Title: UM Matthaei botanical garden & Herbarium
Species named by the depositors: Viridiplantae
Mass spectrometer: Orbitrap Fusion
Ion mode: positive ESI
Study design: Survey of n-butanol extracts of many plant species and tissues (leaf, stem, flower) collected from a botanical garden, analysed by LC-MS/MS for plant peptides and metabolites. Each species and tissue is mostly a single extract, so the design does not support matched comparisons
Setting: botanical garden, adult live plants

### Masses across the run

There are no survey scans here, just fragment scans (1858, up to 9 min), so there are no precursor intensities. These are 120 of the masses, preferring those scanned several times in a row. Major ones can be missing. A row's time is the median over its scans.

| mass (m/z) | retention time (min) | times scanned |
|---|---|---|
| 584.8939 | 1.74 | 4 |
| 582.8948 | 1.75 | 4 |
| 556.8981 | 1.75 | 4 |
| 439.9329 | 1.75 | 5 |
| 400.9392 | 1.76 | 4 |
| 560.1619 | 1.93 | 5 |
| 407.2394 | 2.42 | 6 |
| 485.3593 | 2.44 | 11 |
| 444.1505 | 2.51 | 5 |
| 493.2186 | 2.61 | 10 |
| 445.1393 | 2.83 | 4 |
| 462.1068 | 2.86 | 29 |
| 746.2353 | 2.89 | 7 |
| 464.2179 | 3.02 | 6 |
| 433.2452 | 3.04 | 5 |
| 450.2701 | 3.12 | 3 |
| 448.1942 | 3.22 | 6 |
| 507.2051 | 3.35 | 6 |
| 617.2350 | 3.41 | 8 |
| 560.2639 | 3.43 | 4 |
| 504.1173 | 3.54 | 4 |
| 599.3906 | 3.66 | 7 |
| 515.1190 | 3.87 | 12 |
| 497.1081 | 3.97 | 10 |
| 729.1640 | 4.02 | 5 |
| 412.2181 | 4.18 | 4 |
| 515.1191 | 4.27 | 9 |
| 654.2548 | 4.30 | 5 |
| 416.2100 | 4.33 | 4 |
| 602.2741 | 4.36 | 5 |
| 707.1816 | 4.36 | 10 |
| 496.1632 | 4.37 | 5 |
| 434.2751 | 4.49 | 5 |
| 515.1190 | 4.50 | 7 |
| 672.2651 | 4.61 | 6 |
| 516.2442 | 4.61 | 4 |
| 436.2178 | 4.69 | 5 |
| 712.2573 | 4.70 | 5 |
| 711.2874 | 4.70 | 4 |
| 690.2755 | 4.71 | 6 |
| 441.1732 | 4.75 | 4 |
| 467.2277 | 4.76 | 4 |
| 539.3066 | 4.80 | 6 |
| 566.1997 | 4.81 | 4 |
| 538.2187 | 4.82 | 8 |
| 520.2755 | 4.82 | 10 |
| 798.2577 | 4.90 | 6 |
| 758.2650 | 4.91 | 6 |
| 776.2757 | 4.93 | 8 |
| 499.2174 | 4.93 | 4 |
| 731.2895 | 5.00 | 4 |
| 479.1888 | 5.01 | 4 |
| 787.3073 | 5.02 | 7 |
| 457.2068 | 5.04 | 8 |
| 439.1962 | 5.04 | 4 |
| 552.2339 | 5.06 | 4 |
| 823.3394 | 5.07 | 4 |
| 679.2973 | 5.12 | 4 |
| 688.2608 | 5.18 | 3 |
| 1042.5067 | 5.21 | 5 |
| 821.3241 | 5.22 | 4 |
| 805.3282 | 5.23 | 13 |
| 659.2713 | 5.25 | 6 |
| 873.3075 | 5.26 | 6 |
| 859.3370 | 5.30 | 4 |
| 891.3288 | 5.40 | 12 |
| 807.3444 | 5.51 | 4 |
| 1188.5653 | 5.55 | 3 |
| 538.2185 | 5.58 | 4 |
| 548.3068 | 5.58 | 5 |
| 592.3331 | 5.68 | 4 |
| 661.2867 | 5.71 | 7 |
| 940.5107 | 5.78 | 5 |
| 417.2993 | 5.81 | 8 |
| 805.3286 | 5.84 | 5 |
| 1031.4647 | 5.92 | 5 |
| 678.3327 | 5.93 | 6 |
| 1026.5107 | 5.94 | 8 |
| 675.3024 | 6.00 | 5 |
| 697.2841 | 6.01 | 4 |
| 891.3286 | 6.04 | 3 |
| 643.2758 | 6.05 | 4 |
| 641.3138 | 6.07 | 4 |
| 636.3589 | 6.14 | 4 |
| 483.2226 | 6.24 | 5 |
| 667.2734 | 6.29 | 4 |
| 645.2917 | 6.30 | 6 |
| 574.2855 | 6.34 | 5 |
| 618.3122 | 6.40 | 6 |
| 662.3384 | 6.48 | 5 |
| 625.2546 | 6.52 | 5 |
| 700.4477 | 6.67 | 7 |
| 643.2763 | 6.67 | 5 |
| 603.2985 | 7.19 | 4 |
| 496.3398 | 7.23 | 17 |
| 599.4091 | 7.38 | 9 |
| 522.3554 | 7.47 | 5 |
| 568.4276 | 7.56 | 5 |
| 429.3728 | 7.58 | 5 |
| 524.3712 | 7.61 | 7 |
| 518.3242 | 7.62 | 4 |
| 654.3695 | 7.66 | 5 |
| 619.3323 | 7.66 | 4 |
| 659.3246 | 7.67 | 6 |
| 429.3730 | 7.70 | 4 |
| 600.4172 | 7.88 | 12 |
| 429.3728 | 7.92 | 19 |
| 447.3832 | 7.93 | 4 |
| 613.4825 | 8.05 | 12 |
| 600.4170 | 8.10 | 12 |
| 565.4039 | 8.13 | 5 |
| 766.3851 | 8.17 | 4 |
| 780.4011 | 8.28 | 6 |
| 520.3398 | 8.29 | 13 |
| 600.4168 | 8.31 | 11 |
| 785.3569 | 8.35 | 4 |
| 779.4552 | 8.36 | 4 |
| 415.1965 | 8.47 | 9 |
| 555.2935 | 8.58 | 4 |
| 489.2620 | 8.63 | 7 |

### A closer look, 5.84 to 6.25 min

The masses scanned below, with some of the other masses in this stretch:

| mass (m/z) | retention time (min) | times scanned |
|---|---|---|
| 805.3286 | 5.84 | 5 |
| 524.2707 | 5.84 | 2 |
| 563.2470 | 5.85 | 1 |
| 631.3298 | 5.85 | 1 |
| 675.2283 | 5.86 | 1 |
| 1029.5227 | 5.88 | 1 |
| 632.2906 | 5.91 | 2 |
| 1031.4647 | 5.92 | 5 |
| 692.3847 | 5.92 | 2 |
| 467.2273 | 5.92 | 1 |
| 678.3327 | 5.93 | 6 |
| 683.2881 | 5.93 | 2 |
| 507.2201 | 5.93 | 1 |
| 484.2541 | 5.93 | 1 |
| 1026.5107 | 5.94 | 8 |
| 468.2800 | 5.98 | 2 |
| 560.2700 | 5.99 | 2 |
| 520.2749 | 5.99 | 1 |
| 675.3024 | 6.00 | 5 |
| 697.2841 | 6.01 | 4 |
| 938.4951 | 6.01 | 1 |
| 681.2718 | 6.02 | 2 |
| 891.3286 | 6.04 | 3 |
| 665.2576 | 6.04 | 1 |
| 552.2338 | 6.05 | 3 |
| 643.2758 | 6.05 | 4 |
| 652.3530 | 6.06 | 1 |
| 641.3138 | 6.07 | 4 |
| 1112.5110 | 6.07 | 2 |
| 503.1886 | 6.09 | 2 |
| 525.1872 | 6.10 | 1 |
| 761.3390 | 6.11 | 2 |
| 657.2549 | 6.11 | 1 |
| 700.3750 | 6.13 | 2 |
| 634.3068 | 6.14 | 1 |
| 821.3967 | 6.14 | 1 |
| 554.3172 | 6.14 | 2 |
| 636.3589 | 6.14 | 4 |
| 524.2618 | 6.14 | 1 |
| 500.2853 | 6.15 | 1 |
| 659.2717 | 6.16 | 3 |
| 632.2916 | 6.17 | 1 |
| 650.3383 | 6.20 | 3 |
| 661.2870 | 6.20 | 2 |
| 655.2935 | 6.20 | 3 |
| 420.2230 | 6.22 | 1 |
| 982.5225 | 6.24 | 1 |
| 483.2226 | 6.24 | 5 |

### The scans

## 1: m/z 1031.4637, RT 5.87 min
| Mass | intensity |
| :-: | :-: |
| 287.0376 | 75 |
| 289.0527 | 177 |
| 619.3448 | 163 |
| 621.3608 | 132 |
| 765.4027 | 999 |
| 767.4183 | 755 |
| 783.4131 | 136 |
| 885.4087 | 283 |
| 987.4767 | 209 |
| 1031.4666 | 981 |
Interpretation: Likely Nicotianoside IV, C=CC(C)(CCC=C(C)CCC=C(C)CCC=C(C)COC1OC(CO)C(OC2OC(C)C(O)C(O)C2O)C(O)C1O)OC1OC(COC(=O)CC(=O)O)C(OC2OC(C)C(O)C(O)C2O)C(O)C1O or a close isomer (C47H76O23, [M+Na]+). (p = 0.80).
Peak formulas, by exact mass: 287.0376 = C9H12NaO9+; 289.0527 = C9H14NaO9+; 619.3448 = C32H52NaO10+; 621.3608 = C32H54NaO10+; 765.4027 = C38H62NaO14+; 767.4183 = C38H64NaO14+; 783.4131 = C38H64NaO15+; 885.4087 = C41H66NaO19+; 987.4767 = C46H76NaO21+ (loss of CO2); 1031.4666 = precursor

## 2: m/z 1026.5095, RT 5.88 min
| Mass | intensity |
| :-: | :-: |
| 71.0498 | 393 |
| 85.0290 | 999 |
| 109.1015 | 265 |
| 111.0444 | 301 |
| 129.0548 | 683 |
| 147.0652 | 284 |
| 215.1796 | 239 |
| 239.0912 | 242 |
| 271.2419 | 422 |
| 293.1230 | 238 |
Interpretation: Comes out with scan 1, and together they fit one molecule, C47H76O23, as [M+Na]+ there and [M+NH4]+ here. Going by this scan only: Tentatively C=CC(C)(CCC=C(C)CCC=C(C)CCC=C(C)COC1OC(COC(=O)CC(=O)O)C(OC2OC(C)C(O)C(O)C2O)C(O)C1O)OC1OC(CO)C(OC2OC(C)C(O)C(O)C2O)C(O)C1O or a related isomer (C47H76O23, [M+NH4]+). (p = 0.52). Likely class: Prenol lipids.
Candidates for C47H76O23 [M+NH4]+, with the chance of each: C=CC(C)(CCC=C(C)CCC=C(C)CCC=C(C)COC1OC(COC(=O)CC(=O)O)C(OC2OC(C)C(O)C(O)C2O)C(O)C1O)OC1OC(CO)C(OC2OC(C)C(O)C(O)C2O)C(O)C1O 0.40; Nicotianoside IV, C=CC(C)(CCC=C(C)CCC=C(C)CCC=C(C)COC1OC(CO)C(OC2OC(C)C(O)C(O)C2O)C(O)C1O)OC1OC(COC(=O)CC(=O)O)C(OC2OC(C)C(O)C(O)C2O)C(O)C1O 0.14; not listed 0.46
Peak formulas, by exact mass: 71.0498 = C4H7O+; 85.0290 = C4H5O2+; 109.1015 = C8H13+; 111.0444 = C6H7O2+; 129.0548 = C6H9O3+; 147.0652 = C6H11O4+; 215.1796 = C16H23+; 239.0912 = C12H15O5+; 271.2419 = C20H31+; 293.1230 = C12H21O8+

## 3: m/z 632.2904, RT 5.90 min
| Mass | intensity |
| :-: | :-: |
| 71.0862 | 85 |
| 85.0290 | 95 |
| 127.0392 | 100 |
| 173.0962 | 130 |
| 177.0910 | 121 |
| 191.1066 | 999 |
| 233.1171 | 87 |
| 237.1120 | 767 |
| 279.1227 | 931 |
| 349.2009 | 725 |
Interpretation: Fragments with one fitting formula: 127.0392 C6H7O3+, 85.0290 C4H5O2+. Candidate ion formulas, none certain: C29H46NO14+, score 0.39. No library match.

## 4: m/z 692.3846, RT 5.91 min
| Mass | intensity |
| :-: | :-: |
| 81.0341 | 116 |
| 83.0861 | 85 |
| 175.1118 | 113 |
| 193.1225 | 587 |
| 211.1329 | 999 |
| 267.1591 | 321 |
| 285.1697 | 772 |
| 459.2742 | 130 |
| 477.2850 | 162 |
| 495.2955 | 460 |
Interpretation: Probably MGDG 24:4;O4, C33H54O14, as [M+NH4]+. (p = 0.80).
Peak formulas, by exact mass: 81.0341 = C5H5O+; 83.0861 = C6H11+; 175.1118 = C12H15O+; 193.1225 = C12H17O2+; 211.1329 = C12H19O3+; 267.1591 = C15H23O4+; 285.1697 = C15H25O5+; 495.2955 = C27H43O8+

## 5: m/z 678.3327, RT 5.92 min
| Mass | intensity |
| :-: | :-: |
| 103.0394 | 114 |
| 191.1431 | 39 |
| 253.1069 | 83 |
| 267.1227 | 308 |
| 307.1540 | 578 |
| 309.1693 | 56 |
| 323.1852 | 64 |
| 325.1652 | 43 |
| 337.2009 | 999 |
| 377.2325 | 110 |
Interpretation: Ion formula probably C31H52NO15+. (p = 0.51).
Peak formulas, by exact mass: 103.0394 = C4H7O3+; 253.1069 = C13H17O5+; 267.1227 = C14H19O5+; 307.1540 = C17H23O5+; 309.1693 = C17H25O5+; 323.1852 = C18H27O5+; 325.1652 = C17H25O6+; 337.2009 = C19H29O5+; 377.2325 = C22H33O5+

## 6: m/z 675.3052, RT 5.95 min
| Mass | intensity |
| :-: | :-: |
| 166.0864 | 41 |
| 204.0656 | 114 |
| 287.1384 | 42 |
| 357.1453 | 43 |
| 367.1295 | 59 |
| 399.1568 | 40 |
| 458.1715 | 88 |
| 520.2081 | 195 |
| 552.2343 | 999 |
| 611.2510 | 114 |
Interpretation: Ion formula probably C36H43N4O9+. A better scan would help confirm this. (p = 0.59).
Peak formulas, by exact mass: 166.0864 = C9H12NO2+; 204.0656 = C11H10NO3+; 357.1453 = C19H21N2O5+; 367.1295 = C20H19N2O5+; 399.1568 = C21H23N2O6+; 458.1715 = C26H24N3O5+; 520.2081 = C28H30N3O7+; 552.2343 = C29H34N3O8+; 611.2510 = C34H35N4O7+

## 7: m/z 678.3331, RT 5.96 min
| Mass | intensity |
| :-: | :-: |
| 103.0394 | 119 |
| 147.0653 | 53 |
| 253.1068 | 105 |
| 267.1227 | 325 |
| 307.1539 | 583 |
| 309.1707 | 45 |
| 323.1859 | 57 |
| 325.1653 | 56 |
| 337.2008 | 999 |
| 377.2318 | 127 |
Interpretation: Ion formula probably C31H52NO15+. (p = 0.51).
Peak formulas, by exact mass: 103.0394 = C4H7O3+; 147.0653 = C6H11O4+; 253.1068 = C13H17O5+; 267.1227 = C14H19O5+; 307.1539 = C17H23O5+; 309.1707 = C17H25O5+; 323.1859 = C18H27O5+; 325.1653 = C17H25O6+; 337.2008 = C19H29O5+; 377.2318 = C22H33O5+

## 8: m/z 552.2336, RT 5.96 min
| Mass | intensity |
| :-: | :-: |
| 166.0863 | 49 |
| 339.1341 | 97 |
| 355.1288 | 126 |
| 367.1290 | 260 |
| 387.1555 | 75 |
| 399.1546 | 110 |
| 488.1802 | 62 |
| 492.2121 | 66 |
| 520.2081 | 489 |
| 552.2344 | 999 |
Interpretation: Likely formula C29H33N3O8 ([M+H]+, ion C29H34N3O8+). (p = 0.89).
Peak formulas, by exact mass: 166.0863 = C9H12NO2+; 339.1341 = C19H19N2O4+; 355.1288 = C19H19N2O5+; 367.1290 = C20H19N2O5+; 387.1555 = C20H23N2O6+; 399.1546 = C21H23N2O6+; 492.2121 = C27H30N3O6+ (loss of C2H4O2); 520.2081 = C28H30N3O7+ (loss of CH4O); 552.2344 = precursor

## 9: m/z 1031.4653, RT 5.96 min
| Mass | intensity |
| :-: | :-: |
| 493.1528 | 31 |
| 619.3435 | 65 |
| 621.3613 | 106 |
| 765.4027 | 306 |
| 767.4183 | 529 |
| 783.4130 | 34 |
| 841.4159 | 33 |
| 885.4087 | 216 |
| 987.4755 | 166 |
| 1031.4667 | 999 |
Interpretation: Likely Nicotianoside IV, C=CC(C)(CCC=C(C)CCC=C(C)CCC=C(C)COC1OC(CO)C(OC2OC(C)C(O)C(O)C2O)C(O)C1O)OC1OC(COC(=O)CC(=O)O)C(OC2OC(C)C(O)C(O)C2O)C(O)C1O or a close isomer (C47H76O23, [M+Na]+). (p = 0.80).
Peak formulas, by exact mass: 493.1528 = C18H30NaO14+; 621.3613 = C32H54NaO10+; 765.4027 = C38H62NaO14+; 767.4183 = C38H64NaO14+; 783.4130 = C38H64NaO15+; 885.4087 = C41H66NaO19+; 987.4755 = C46H76NaO21+ (loss of CO2); 1031.4667 = precursor

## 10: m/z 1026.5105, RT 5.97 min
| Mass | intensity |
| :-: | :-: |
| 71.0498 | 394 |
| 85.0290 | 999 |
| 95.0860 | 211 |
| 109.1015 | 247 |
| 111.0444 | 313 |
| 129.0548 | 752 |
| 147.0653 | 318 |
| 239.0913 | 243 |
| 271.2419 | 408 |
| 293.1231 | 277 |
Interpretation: Comes out with scan 1, and the two masses fit one molecule, C47H76O23, as [M+Na]+ there and [M+NH4]+ here. Going by this scan only: Tentatively C=CC(C)(CCC=C(C)CCC=C(C)CCC=C(C)COC1OC(COC(=O)CC(=O)O)C(OC2OC(C)C(O)C(O)C2O)C(O)C1O)OC1OC(CO)C(OC2OC(C)C(O)C(O)C2O)C(O)C1O or a related isomer (C47H76O23, [M+NH4]+). (p = 0.52). Likely class: Prenol lipids.
Candidates for C47H76O23 [M+NH4]+, with the chance of each: C=CC(C)(CCC=C(C)CCC=C(C)CCC=C(C)COC1OC(COC(=O)CC(=O)O)C(OC2OC(C)C(O)C(O)C2O)C(O)C1O)OC1OC(CO)C(OC2OC(C)C(O)C(O)C2O)C(O)C1O 0.40; Nicotianoside IV, C=CC(C)(CCC=C(C)CCC=C(C)CCC=C(C)COC1OC(CO)C(OC2OC(C)C(O)C(O)C2O)C(O)C1O)OC1OC(COC(=O)CC(=O)O)C(OC2OC(C)C(O)C(O)C2O)C(O)C1O 0.14; not listed 0.46
Peak formulas, by exact mass: 71.0498 = C4H7O+; 85.0290 = C4H5O2+; 95.0860 = C7H11+; 109.1015 = C8H13+; 111.0444 = C6H7O2+; 129.0548 = C6H9O3+; 147.0653 = C6H11O4+; 239.0913 = C12H15O5+; 271.2419 = C20H31+; 293.1231 = C12H21O8+

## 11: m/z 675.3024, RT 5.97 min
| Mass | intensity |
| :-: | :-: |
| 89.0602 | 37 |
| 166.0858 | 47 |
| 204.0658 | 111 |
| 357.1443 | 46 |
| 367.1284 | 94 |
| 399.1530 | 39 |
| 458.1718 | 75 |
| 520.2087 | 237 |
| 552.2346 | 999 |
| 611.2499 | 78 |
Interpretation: Likely formula C36H42N4O9 ([M+H]+, ion C36H43N4O9+). A better scan would help confirm this. (p = 0.79).
Peak formulas, by exact mass: 166.0858 = C9H12NO2+; 204.0658 = C11H10NO3+; 357.1443 = C19H21N2O5+; 367.1284 = C20H19N2O5+; 458.1718 = C26H24N3O5+; 520.2087 = C28H30N3O7+; 552.2346 = C29H34N3O8+; 611.2499 = C34H35N4O7+

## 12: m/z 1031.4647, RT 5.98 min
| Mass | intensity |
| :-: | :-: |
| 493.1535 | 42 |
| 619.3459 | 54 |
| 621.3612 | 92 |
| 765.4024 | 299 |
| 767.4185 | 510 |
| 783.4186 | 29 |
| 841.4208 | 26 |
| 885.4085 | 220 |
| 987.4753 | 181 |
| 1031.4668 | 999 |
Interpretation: Likely Nicotianoside IV, C=CC(C)(CCC=C(C)CCC=C(C)CCC=C(C)COC1OC(CO)C(OC2OC(C)C(O)C(O)C2O)C(O)C1O)OC1OC(COC(=O)CC(=O)O)C(OC2OC(C)C(O)C(O)C2O)C(O)C1O or a close isomer (C47H76O23, [M+Na]+). (p = 0.80).
Peak formulas, by exact mass: 493.1535 = C18H30NaO14+; 619.3459 = C32H52NaO10+; 621.3612 = C32H54NaO10+; 765.4024 = C38H62NaO14+; 767.4185 = C38H64NaO14+; 783.4186 = C40H63O15+; 885.4085 = C41H66NaO19+; 987.4753 = C46H76NaO21+ (loss of CO2); 1031.4668 = precursor

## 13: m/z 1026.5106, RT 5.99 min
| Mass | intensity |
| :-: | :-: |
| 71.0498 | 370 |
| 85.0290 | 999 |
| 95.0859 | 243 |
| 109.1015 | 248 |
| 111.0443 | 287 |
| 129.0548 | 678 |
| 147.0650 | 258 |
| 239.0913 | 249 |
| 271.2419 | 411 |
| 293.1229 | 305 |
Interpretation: Elutes with scan 1, and the two masses fit one molecule, C47H76O23, as [M+Na]+ there and [M+NH4]+ here. Without that clue: Tentatively C=CC(C)(CCC=C(C)CCC=C(C)CCC=C(C)COC1OC(COC(=O)CC(=O)O)C(OC2OC(C)C(O)C(O)C2O)C(O)C1O)OC1OC(CO)C(OC2OC(C)C(O)C(O)C2O)C(O)C1O or a related isomer (C47H76O23, [M+NH4]+). (p = 0.52). Likely class: Prenol lipids.
Candidates for C47H76O23 [M+NH4]+, with the chance of each: C=CC(C)(CCC=C(C)CCC=C(C)CCC=C(C)COC1OC(COC(=O)CC(=O)O)C(OC2OC(C)C(O)C(O)C2O)C(O)C1O)OC1OC(CO)C(OC2OC(C)C(O)C(O)C2O)C(O)C1O 0.40; Nicotianoside IV, C=CC(C)(CCC=C(C)CCC=C(C)CCC=C(C)COC1OC(CO)C(OC2OC(C)C(O)C(O)C2O)C(O)C1O)OC1OC(COC(=O)CC(=O)O)C(OC2OC(C)C(O)C(O)C2O)C(O)C1O 0.14; not listed 0.46
Peak formulas, by exact mass: 71.0498 = C4H7O+; 85.0290 = C4H5O2+; 95.0859 = C7H11+; 109.1015 = C8H13+; 111.0443 = C6H7O2+; 129.0548 = C6H9O3+; 147.0650 = C6H11O4+; 239.0913 = C12H15O5+; 271.2419 = C20H31+; 293.1229 = C12H21O8+

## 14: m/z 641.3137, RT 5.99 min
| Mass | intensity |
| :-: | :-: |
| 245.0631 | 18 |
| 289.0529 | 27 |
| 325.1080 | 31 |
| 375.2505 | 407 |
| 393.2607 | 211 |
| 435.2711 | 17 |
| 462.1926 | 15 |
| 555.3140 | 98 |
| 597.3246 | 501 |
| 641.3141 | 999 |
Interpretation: Likely formula C30H50O13 ([M+Na]+, ion C30H50NaO13+). (p = 0.79).
Peak formulas, by exact mass: 289.0529 = C9H14NaO9+; 325.1080 = C19H17O5+; 375.2505 = C21H36NaO4+; 393.2607 = C21H38NaO5+; 555.3140 = C27H48NaO10+ (loss of C3H2O3); 597.3246 = C29H50NaO11+ (loss of CO2); 641.3141 = precursor

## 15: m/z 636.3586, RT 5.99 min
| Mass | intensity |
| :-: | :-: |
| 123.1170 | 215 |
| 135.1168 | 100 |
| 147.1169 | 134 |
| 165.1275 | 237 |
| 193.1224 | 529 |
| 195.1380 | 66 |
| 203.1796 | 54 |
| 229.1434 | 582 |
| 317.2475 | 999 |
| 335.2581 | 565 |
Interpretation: Appears at about the same time as scan 14, and together they fit one molecule, C30H50O13, as [M+Na]+ there and [M+NH4]+ here. That would make the ion C30H54NO13+.
Peak formulas, by exact mass: 123.1170 = C9H15+; 135.1168 = C10H15+; 147.1169 = C11H15+; 165.1275 = C11H17O+; 193.1224 = C12H17O2+; 195.1380 = C12H19O2+; 203.1796 = C15H23+; 229.1434 = C12H21O4+; 317.2475 = C21H33O2+; 335.2581 = C21H35O3+

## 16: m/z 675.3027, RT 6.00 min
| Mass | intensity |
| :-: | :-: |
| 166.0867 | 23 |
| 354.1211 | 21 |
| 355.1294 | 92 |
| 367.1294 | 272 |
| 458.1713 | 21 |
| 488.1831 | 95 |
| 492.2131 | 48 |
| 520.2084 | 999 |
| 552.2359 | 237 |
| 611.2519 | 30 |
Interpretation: Likely formula C36H42N4O9 ([M+H]+, ion C36H43N4O9+). (p = 0.85).
Peak formulas, by exact mass: 355.1294 = C19H19N2O5+; 367.1294 = C20H19N2O5+; 488.1831 = C27H26N3O6+; 492.2131 = C27H30N3O6+; 520.2084 = C28H30N3O7+; 552.2359 = C29H34N3O8+

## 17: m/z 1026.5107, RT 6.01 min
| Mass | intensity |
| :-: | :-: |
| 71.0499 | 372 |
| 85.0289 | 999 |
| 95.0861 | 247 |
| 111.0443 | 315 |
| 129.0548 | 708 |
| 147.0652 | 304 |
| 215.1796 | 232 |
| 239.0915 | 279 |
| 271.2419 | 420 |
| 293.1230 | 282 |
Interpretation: Elutes with scan 1, and together they fit one molecule, C47H76O23, as [M+Na]+ there and [M+NH4]+ here. Going by this scan only: Tentatively C=CC(C)(CCC=C(C)CCC=C(C)CCC=C(C)COC1OC(COC(=O)CC(=O)O)C(OC2OC(C)C(O)C(O)C2O)C(O)C1O)OC1OC(CO)C(OC2OC(C)C(O)C(O)C2O)C(O)C1O or a related isomer (C47H76O23, [M+NH4]+). (p = 0.52). Likely class: Prenol lipids.
Candidates for C47H76O23 [M+NH4]+, with the chance of each: C=CC(C)(CCC=C(C)CCC=C(C)CCC=C(C)COC1OC(COC(=O)CC(=O)O)C(OC2OC(C)C(O)C(O)C2O)C(O)C1O)OC1OC(CO)C(OC2OC(C)C(O)C(O)C2O)C(O)C1O 0.40; Nicotianoside IV, C=CC(C)(CCC=C(C)CCC=C(C)CCC=C(C)COC1OC(CO)C(OC2OC(C)C(O)C(O)C2O)C(O)C1O)OC1OC(COC(=O)CC(=O)O)C(OC2OC(C)C(O)C(O)C2O)C(O)C1O 0.14; not listed 0.46
Peak formulas, by exact mass: 71.0499 = C4H7O+; 85.0289 = C4H5O2+; 95.0861 = C7H11+; 111.0443 = C6H7O2+; 129.0548 = C6H9O3+; 147.0652 = C6H11O4+; 215.1796 = C16H23+; 239.0915 = C12H15O5+; 271.2419 = C20H31+; 293.1230 = C12H21O8+

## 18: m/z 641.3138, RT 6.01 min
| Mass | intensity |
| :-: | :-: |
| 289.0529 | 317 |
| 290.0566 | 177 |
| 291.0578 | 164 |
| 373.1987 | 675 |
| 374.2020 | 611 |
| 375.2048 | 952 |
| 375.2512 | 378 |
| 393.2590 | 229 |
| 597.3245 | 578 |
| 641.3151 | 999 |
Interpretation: Ion formula probably C30H50NaO13+. A better scan would help confirm this.

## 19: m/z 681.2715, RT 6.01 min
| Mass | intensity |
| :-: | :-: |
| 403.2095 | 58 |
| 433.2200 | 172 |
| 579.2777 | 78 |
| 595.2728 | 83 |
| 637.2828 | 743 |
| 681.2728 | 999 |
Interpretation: Neutral losses: CO2 to 637.2828, C3H2O3 to 595.2728. Formula: undetermined. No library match.

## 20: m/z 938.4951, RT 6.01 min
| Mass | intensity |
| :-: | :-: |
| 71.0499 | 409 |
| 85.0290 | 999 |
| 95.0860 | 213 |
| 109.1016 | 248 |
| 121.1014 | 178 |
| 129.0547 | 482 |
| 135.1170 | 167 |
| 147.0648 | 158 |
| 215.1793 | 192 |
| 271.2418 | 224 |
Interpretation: Ion formula probably C44H76NO20+. (p = 0.83).
Peak formulas, by exact mass: 71.0499 = C4H7O+; 85.0290 = C4H5O2+; 95.0860 = C7H11+; 109.1016 = C8H13+; 121.1014 = C9H13+; 129.0547 = C6H9O3+; 135.1170 = C10H15+; 147.0648 = C6H11O4+; 215.1793 = C16H23+; 271.2418 = C20H31+

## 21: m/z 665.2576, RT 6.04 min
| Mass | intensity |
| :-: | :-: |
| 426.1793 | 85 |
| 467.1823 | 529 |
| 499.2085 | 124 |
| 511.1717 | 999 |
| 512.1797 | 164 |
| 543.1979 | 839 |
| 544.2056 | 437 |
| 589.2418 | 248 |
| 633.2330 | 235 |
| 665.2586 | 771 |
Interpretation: Ion formula probably C35H38N4NaO8+. This ion alone may not settle the call. (p = 0.67).
Peak formulas, by exact mass: 426.1793 = C24H25N3NaO3+; 511.1717 = C27H26N3NaO6+•; 512.1797 = C27H27N3NaO6+; 544.2056 = C28H31N3NaO7+; 589.2418 = C33H34N4NaO5+ (loss of C2H4O3); 633.2330 = C34H34N4NaO7+ (loss of CH4O); 665.2586 = precursor

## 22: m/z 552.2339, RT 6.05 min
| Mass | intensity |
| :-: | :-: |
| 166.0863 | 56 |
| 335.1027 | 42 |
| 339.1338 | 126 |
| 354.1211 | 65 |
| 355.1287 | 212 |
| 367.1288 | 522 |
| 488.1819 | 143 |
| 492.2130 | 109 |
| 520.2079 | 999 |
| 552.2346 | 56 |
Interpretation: Likely formula C29H33N3O8 ([M+H]+, ion C29H34N3O8+). (p = 0.75). Likely class: Tetrapyrroles and derivatives.
Peak formulas, by exact mass: 166.0863 = C9H12NO2+; 335.1027 = C19H15N2O4+; 339.1338 = C19H19N2O4+; 355.1287 = C19H19N2O5+; 367.1288 = C20H19N2O5+; 488.1819 = C27H26N3O6+; 492.2130 = C27H30N3O6+ (loss of C2H4O2); 520.2079 = C28H30N3O7+ (loss of CH4O); 552.2346 = precursor

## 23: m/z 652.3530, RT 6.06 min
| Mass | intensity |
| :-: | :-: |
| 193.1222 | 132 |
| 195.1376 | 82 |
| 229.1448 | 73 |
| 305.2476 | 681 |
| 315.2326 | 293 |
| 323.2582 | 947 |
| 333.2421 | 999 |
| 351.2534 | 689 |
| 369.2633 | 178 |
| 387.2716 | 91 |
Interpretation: Formula: undetermined. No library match.

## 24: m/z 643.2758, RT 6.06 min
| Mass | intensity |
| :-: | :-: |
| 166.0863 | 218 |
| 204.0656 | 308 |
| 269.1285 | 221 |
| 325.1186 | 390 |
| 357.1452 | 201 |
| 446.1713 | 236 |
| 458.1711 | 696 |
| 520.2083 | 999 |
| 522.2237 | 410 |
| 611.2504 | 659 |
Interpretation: Likely Ep-PxB-6, C=CC1=C(C)C(=Cc2[nH]c(C3c4[nH]c(Cc5[nH]c(C=O)c(C)c5CCO)c(C)c4C(=O)C3C(=O)OC)c(CCC(=O)O)c2C)NC1=O or a close isomer (C35H38N4O8, [M+H]+). (p = 0.89). Likely class: Tetrapyrroles and derivatives.
Candidates for C35H38N4O8 [M+H]+, with the chance of each: Ep-PxB-6, C=CC1=C(C)C(=Cc2[nH]c(C3c4[nH]c(Cc5[nH]c(C=O)c(C)c5CCO)c(C)c4C(=O)C3C(=O)OC)c(CCC(=O)O)c2C)NC1=O 0.33; not listed 0.67
Peak formulas, by exact mass: 166.0863 = C9H12NO2+; 204.0656 = C11H10NO3+; 269.1285 = C16H17N2O2+; 325.1186 = C18H17N2O4+; 357.1452 = C19H21N2O5+; 446.1713 = C25H24N3O5+; 458.1711 = C26H24N3O5+; 520.2083 = C28H30N3O7+; 522.2237 = C28H32N3O7+; 611.2504 = C34H35N4O7+ (loss of CH4O)

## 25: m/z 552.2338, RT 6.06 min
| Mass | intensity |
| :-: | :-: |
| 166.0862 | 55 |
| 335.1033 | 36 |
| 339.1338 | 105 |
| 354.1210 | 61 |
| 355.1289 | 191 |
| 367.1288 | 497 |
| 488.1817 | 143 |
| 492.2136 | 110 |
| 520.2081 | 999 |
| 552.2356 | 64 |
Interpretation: Likely formula C29H33N3O8 ([M+H]+, ion C29H34N3O8+). (p = 0.74). Likely class: Tetrapyrroles and derivatives.
Peak formulas, by exact mass: 166.0862 = C9H12NO2+; 339.1338 = C19H19N2O4+; 355.1289 = C19H19N2O5+; 367.1288 = C20H19N2O5+; 488.1817 = C27H26N3O6+; 492.2136 = C27H30N3O6+ (loss of C2H4O2); 520.2081 = C28H30N3O7+ (loss of CH4O); 552.2356 = precursor

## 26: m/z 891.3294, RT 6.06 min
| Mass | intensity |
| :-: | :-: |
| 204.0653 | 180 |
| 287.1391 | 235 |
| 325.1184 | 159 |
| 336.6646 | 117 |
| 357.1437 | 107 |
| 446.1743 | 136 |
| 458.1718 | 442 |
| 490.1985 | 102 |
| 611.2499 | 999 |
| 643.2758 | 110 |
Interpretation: Likely Ep-PxB-4, C=CC1=C(C)C(=Cc2[nH]c(C3c4[nH]c(Cc5[nH]c(C=O)c(C)c5CCOC5OC(COC(=O)CC(=O)O)C(O)C(O)C5O)c(C)c4C(=O)C3C(=O)OC)c(CCC(=O)O)c2C)NC1=O or a close isomer (C44H50N4O16, [M+H]+). (p = 0.79). Likely class: Tetrapyrroles and derivatives.
Peak formulas, by exact mass: 204.0653 = C11H10NO3+; 287.1391 = C16H19N2O3+; 325.1184 = C18H17N2O4+; 458.1718 = C26H24N3O5+; 490.1985 = C27H28N3O6+

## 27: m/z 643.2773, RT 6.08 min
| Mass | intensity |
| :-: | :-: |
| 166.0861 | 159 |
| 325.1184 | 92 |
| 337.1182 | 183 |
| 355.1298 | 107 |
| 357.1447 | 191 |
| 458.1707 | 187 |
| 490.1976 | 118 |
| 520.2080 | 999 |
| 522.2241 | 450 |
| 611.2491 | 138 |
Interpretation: Likely formula C35H38N4O8 ([M+H]+, ion C35H39N4O8+). (p = 0.99). Likely class: Tetrapyrroles and derivatives.
Candidates for C35H38N4O8 [M+H]+, with the chance of each: Ep-PxB-6, C=CC1=C(C)C(=Cc2[nH]c(C3c4[nH]c(Cc5[nH]c(C=O)c(C)c5CCO)c(C)c4C(=O)C3C(=O)OC)c(CCC(=O)O)c2C)NC1=O 0.20; not listed 0.80
Peak formulas, by exact mass: 166.0861 = C9H12NO2+; 325.1184 = C18H17N2O4+; 337.1182 = C19H17N2O4+; 355.1298 = C19H19N2O5+; 357.1447 = C19H21N2O5+; 458.1707 = C26H24N3O5+; 490.1976 = C27H28N3O6+; 520.2080 = C28H30N3O7+; 522.2241 = C28H32N3O7+; 611.2491 = C34H35N4O7+ (loss of CH4O)

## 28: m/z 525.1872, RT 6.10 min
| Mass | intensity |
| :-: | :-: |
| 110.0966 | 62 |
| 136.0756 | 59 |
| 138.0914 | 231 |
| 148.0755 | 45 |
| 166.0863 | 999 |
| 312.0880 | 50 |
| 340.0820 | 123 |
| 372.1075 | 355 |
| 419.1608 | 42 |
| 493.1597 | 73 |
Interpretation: Ion formula probably C27H29N2O9+. (p = 0.66).
Peak formulas, by exact mass: 110.0966 = C7H12N+; 136.0756 = C8H10NO+; 138.0914 = C8H12NO+; 148.0755 = C9H10NO+; 166.0863 = C9H12NO2+; 312.0880 = C17H14NO5+; 340.0820 = C18H14NO6+; 372.1075 = C19H18NO7+; 419.1608 = C24H23N2O5+; 493.1597 = C26H25N2O8+ (loss of CH4O)

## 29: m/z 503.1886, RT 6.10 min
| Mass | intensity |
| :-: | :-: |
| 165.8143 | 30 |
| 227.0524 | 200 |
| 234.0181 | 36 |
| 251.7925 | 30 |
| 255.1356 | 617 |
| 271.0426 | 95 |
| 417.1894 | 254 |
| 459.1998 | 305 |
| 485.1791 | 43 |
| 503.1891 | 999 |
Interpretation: Likely formula C24H32O10 ([M+Na]+, ion C24H32NaO10+). (p = 0.99). Likely class: Prenol lipids.
Peak formulas, by exact mass: 227.0524 = C8H12NaO6+; 255.1356 = C15H20NaO2+; 271.0426 = C9H12NaO8+; 417.1894 = C21H30NaO7+ (loss of C3H2O3); 459.1998 = C23H32NaO8+ (loss of CO2); 485.1791 = C24H30NaO9+ (loss of H2O); 503.1891 = precursor

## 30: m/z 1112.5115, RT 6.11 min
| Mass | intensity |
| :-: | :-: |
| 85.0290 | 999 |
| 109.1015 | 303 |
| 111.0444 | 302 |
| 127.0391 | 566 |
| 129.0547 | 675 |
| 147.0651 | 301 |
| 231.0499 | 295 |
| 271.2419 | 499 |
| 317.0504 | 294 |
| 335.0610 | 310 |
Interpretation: Level 3: related to the [M+NH4]+ ion of Nicotianoside IV, C=CC(C)(CCC=C(C)CCC=C(C)CCC=C(C)COC1C(C)OC(OC2C(CO)OC(O)C(O)C2O)C(O)C1O)OC1C(C)OC(OC2C(CO)OC(O)C(OC(=O)CC(=O)O)C2O)C(O)C1O, with +C3H2O3 (+86.0004 Da). Ion C50H82NO26+, neutral C50H78O26. The formula is firmer than the structure.
Peak formulas, by exact mass: 85.0290 = C4H5O2+; 109.1015 = C8H13+; 111.0444 = C6H7O2+; 127.0391 = C6H7O3+; 129.0547 = C6H9O3+; 147.0651 = C6H11O4+; 231.0499 = C9H11O7+; 271.2419 = C20H31+; 317.0504 = C12H13O10+; 335.0610 = C12H15O11+

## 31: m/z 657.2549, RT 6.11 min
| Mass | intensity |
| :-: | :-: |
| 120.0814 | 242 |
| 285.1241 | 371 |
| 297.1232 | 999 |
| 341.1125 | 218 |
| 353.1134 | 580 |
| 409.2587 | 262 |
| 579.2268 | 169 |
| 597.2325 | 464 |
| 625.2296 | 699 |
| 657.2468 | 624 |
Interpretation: Neutral losses: CH4O to 625.2296. Fragments with one fitting formula: 120.0814 C8H10N+. Commonly read as 120.0814 (phenylalanine immonium), though other structures fit. Formula: undetermined. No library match.

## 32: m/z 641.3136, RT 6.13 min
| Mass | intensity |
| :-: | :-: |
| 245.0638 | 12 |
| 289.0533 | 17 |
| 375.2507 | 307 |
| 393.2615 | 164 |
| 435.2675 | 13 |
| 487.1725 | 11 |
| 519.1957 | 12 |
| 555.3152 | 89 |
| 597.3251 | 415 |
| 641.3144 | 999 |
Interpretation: Likely formula C30H50O13 ([M+Na]+, ion C30H50NaO13+). (p = 0.79).
Peak formulas, by exact mass: 289.0533 = C9H14NaO9+; 375.2507 = C21H36NaO4+; 393.2615 = C21H38NaO5+; 555.3152 = C27H48NaO10+ (loss of C3H2O3); 597.3251 = C29H50NaO11+ (loss of CO2); 641.3144 = precursor

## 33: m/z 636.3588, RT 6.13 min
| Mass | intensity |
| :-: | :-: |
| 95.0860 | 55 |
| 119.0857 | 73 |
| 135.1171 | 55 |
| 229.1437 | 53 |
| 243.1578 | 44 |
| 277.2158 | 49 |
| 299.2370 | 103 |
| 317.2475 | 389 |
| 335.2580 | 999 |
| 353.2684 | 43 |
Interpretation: Elutes with scan 14, and together they fit one molecule, C30H50O13, as [M+Na]+ there and [M+NH4]+ here. So this ion is probably C30H54NO13+.
Peak formulas, by exact mass: 95.0860 = C7H11+; 119.0857 = C9H11+; 135.1171 = C10H15+; 229.1437 = C12H21O4+; 277.2158 = C18H29O2+; 299.2370 = C21H31O+; 317.2475 = C21H33O2+; 335.2580 = C21H35O3+; 353.2684 = C21H37O4+

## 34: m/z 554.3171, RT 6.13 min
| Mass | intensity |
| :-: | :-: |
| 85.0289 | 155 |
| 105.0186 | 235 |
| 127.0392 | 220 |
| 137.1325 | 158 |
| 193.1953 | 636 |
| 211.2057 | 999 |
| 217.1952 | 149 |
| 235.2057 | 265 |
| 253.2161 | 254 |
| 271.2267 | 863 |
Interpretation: Likely formula C25H44O12 ([M+NH4]+, ion C25H48NO12+). (p = 0.99).
Peak formulas, by exact mass: 85.0289 = C4H5O2+; 105.0186 = C3H5O4+; 127.0392 = C6H7O3+; 137.1325 = C10H17+; 193.1953 = C14H25+; 211.2057 = C14H27O+; 217.1952 = C16H25+; 235.2057 = C16H27O+; 253.2161 = C16H29O2+; 271.2267 = C16H31O3+

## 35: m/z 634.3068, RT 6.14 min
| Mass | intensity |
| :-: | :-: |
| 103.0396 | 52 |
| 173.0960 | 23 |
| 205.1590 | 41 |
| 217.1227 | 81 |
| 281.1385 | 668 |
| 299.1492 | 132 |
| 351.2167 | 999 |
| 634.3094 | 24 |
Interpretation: Candidate ion formulas, none certain: C29H48NO14+, score 0.85. Top candidate: [M+NH4]+ of C29H44O14. Assuming C29H48NO14+: peaks explained: 351.2167 C20H31O5+, 299.1492 C15H23O6+, 281.1385 C15H21O5+, 217.1227 C14H17O2+, 205.1590 C14H21O+, 103.0396 C4H7O3+. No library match.

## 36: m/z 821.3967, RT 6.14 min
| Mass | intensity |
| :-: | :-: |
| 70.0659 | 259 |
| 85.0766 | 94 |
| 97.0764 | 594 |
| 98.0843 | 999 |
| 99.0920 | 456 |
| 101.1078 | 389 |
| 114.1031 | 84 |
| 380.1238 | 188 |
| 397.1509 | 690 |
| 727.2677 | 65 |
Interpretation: [M+H]+ of C43H56N4O12; best candidate, uncertain: COC1C=COC2(C)Oc3c(C)c(O)c4c(c3C2=O)C(=O)C(C=NN2CCN(C)CC2)=C(NC(=O)C(C)=CC=CC(C)C(O)C(C)C(O)C(C)C(OC(C)=O)C1C)C4=O. (p = 0.63). Likely class: Naphthofurans.
Candidates for C43H56N4O12 [M+H]+, with the chance of each: COC1C=COC2(C)Oc3c(C)c(O)c4c(c3C2=O)C(=O)C(C=NN2CCN(C)CC2)=C(NC(=O)C(C)=CC=CC(C)C(O)C(C)C(O)C(C)C(OC(C)=O)C1C)C4=O 0.63; not listed 0.37
Peak formulas, by exact mass: 70.0659 = C4H8N+; 85.0766 = C4H9N2+; 97.0764 = C5H9N2+; 99.0920 = C5H11N2+; 101.1078 = C5H13N2+; 114.1031 = C5H12N3+; 380.1238 = C20H18N3O5+

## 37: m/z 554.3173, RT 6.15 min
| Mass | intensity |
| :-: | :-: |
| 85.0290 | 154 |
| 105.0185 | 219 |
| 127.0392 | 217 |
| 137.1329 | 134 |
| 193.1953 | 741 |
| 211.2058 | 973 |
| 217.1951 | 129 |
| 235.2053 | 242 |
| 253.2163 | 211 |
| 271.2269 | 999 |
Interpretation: Likely formula C25H44O12 ([M+NH4]+, ion C25H48NO12+). (p = 0.99). Likely class: Fatty Acyls.
Peak formulas, by exact mass: 85.0290 = C4H5O2+; 105.0185 = C3H5O4+; 127.0392 = C6H7O3+; 137.1329 = C10H17+; 193.1953 = C14H25+; 211.2058 = C14H27O+; 217.1951 = C16H25+; 235.2053 = C16H27O+; 253.2163 = C16H29O2+; 271.2269 = C16H31O3+

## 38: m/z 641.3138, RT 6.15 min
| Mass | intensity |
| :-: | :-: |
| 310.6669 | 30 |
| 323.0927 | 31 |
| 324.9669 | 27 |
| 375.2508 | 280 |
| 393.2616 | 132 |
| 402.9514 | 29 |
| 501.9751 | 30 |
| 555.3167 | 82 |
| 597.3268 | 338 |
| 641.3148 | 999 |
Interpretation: Likely formula C30H50O13 ([M+Na]+, ion C30H50NaO13+). (p = 0.77).
Peak formulas, by exact mass: 323.0927 = C19H15O5+; 375.2508 = C21H36NaO4+; 393.2616 = C21H38NaO5+; 555.3167 = C29H47O10+ (loss of CH3NaO3); 597.3268 = C29H50NaO11+ (loss of CO2); 641.3148 = precursor

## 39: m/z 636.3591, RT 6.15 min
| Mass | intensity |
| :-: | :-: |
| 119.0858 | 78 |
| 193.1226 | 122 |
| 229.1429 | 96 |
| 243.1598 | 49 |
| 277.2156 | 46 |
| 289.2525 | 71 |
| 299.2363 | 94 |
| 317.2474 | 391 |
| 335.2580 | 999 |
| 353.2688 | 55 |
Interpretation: Comes out with scan 14, and together they fit one molecule, C30H50O13, as [M+Na]+ there and [M+NH4]+ here. So this ion is probably C30H54NO13+.
Peak formulas, by exact mass: 119.0858 = C9H11+; 193.1226 = C12H17O2+; 229.1429 = C12H21O4+; 243.1598 = C13H23O4+; 277.2156 = C18H29O2+; 289.2525 = C20H33O+; 317.2474 = C21H33O2+; 335.2580 = C21H35O3+; 353.2688 = C21H37O4+

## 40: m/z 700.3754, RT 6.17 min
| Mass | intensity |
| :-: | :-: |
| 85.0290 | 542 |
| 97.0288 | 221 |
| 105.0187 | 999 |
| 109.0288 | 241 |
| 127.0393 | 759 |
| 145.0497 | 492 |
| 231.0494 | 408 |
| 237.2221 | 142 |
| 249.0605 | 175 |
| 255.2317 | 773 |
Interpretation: Likely formula C31H54O16 ([M+NH4]+, ion C31H58NO16+). (p = 0.95).
Peak formulas, by exact mass: 85.0290 = C4H5O2+; 97.0288 = C5H5O2+; 105.0187 = C3H5O4+; 109.0288 = C6H5O2+; 127.0393 = C6H7O3+; 145.0497 = C6H9O4+; 231.0494 = C9H11O7+; 237.2221 = C16H29O+; 249.0605 = C9H13O8+; 255.2317 = C16H31O2+

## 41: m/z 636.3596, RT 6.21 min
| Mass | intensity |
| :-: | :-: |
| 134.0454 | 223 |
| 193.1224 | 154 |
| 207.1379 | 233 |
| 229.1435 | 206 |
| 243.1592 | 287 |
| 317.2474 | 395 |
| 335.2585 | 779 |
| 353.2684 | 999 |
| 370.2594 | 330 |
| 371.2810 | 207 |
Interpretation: This mass peaks at the same time as that of scan 14, and the two masses fit one molecule, C30H50O13, as [M+Na]+ there and [M+NH4]+ here. That would make the ion C30H54NO13+.
Peak formulas, by exact mass: 193.1224 = C12H17O2+; 207.1379 = C13H19O2+; 229.1435 = C12H21O4+; 243.1592 = C13H23O4+; 317.2474 = C21H33O2+; 335.2585 = C21H35O3+; 353.2684 = C21H37O4+; 370.2594 = C20H36NO5+

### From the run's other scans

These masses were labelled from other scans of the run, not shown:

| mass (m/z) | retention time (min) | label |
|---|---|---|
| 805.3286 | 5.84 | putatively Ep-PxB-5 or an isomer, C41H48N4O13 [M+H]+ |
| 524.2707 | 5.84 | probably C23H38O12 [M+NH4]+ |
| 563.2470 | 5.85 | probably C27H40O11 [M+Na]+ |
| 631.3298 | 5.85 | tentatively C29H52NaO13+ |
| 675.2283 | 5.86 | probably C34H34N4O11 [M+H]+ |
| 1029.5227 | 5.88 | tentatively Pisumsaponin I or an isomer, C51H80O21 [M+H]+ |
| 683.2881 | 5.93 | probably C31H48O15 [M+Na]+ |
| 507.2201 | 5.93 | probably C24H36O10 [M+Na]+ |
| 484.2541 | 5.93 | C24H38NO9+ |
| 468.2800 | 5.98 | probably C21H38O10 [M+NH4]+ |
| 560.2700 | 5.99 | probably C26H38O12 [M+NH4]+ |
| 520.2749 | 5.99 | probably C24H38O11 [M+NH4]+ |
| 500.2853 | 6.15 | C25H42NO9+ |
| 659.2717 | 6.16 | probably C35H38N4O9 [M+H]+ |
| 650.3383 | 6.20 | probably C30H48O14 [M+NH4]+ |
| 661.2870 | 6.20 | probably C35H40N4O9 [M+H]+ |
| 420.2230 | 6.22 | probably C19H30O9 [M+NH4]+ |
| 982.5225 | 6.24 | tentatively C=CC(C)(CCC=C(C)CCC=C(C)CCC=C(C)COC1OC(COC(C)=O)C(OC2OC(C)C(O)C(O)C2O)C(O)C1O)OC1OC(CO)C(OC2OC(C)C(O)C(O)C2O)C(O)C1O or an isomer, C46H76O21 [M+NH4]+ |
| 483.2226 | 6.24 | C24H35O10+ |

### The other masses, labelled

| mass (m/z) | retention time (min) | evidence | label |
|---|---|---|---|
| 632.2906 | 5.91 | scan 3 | unlabelled |
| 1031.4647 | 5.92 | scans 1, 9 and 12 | likely Nicotianoside IV or an isomer, C47H76O23 [M+Na]+ |
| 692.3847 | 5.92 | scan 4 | likely MGDG 24:4;O4, C33H54O14 [M+NH4]+ |
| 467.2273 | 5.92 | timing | probably [M+H-2H2O]+ of the molecule that gives 520.2749 (C24H38O11) |
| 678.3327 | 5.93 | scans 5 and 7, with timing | probably [M+NH4]+ of the molecule that gives 683.2881 (C31H48O15) |
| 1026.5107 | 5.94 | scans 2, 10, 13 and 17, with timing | tentatively C=CC(C)(CCC=C(C)CCC=C(C)CCC=C(C)COC1OC(COC(=O)CC(=O)O)C(OC2OC(C)C(O)C(O)C2O)C(O)C1O)OC1OC(CO)C(OC2OC(C)C(O)C(O)C2O)C(O)C1O or an isomer, C47H76O23 [M+NH4]+, though it may just be [M+NH4]+ of the molecule that gives 1031.4647 (likely Nicotianoside IV or an isomer) |
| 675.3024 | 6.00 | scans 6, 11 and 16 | probably C36H42N4O9 [M+H]+ |
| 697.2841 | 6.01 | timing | probably [M+Na]+ of the molecule that gives 675.3024 (C36H42N4O9) |
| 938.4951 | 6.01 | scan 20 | tentatively C44H76NO20+ |
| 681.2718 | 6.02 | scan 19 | unlabelled |
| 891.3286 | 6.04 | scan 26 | likely Ep-PxB-4 or an isomer, C44H50N4O16 [M+H]+ |
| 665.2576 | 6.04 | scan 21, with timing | probably [M+Na]+ of the molecule that gives 643.2758 (likely Ep-PxB-6 or an isomer) |
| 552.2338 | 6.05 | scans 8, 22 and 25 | probably C29H33N3O8 [M+H]+ |
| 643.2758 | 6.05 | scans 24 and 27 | likely Ep-PxB-6 or an isomer, C35H38N4O8 [M+H]+ |
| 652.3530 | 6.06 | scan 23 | unlabelled |
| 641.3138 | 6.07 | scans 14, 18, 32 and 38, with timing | probably [M+Na]+ of the molecule that gives 636.3589 (C30H50O13) |
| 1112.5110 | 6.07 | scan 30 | probably C50H78O26 [M+NH4]+ |
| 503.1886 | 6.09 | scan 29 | probably C24H32O10 [M+Na]+ |
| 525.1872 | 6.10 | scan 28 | tentatively C27H29N2O9+ |
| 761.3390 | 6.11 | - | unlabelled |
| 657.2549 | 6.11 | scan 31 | unlabelled |
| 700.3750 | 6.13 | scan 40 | probably C31H54O16 [M+NH4]+ |
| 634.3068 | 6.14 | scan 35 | unlabelled |
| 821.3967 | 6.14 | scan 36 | tentatively COC1C=COC2(C)Oc3c(C)c(O)c4c(c3C2=O)C(=O)C(C=NN2CCN(C)CC2)=C(NC(=O)C(C)=CC=CC(C)C(O)C(C)C(O)C(C)C(OC(C)=O)C1C)C4=O, C43H56N4O12 [M+H]+ |
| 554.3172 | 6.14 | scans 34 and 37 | probably C25H44O12 [M+NH4]+ |
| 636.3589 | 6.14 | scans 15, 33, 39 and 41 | probably C30H50O13 [M+NH4]+ |
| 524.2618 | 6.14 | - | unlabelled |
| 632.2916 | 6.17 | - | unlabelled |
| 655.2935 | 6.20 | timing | probably [M+Na]+ of the molecule that gives 650.3383 (C30H48O14) |

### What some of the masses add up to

- At 5.93 min, 2 masses probably come from one molecule, C31H48O15: 683.2881 [M+Na]+ and 678.3327 [M+NH4]+.
- At 5.99 min, 2 masses probably come from one molecule, C24H38O11: 520.2749 [M+NH4]+ and 467.2273 [M+H-2H2O]+.
- At 6.00 min, 2 masses probably come from one molecule, C36H42N4O9: 675.3024 [M+H]+ and 697.2841 [M+Na]+.
- At 6.05 min, 2 masses probably come from one molecule, likely Ep-PxB-6 or an isomer (C35H38N4O8): 643.2758 [M+H]+ and 665.2576 [M+Na]+.
- At 6.14 min, 2 masses probably come from one molecule, C30H50O13: 636.3589 [M+NH4]+ and 641.3138 [M+Na]+.
- At 6.20 min, 2 masses probably come from one molecule, C30H48O14: 650.3383 [M+NH4]+ and 655.2935 [M+Na]+.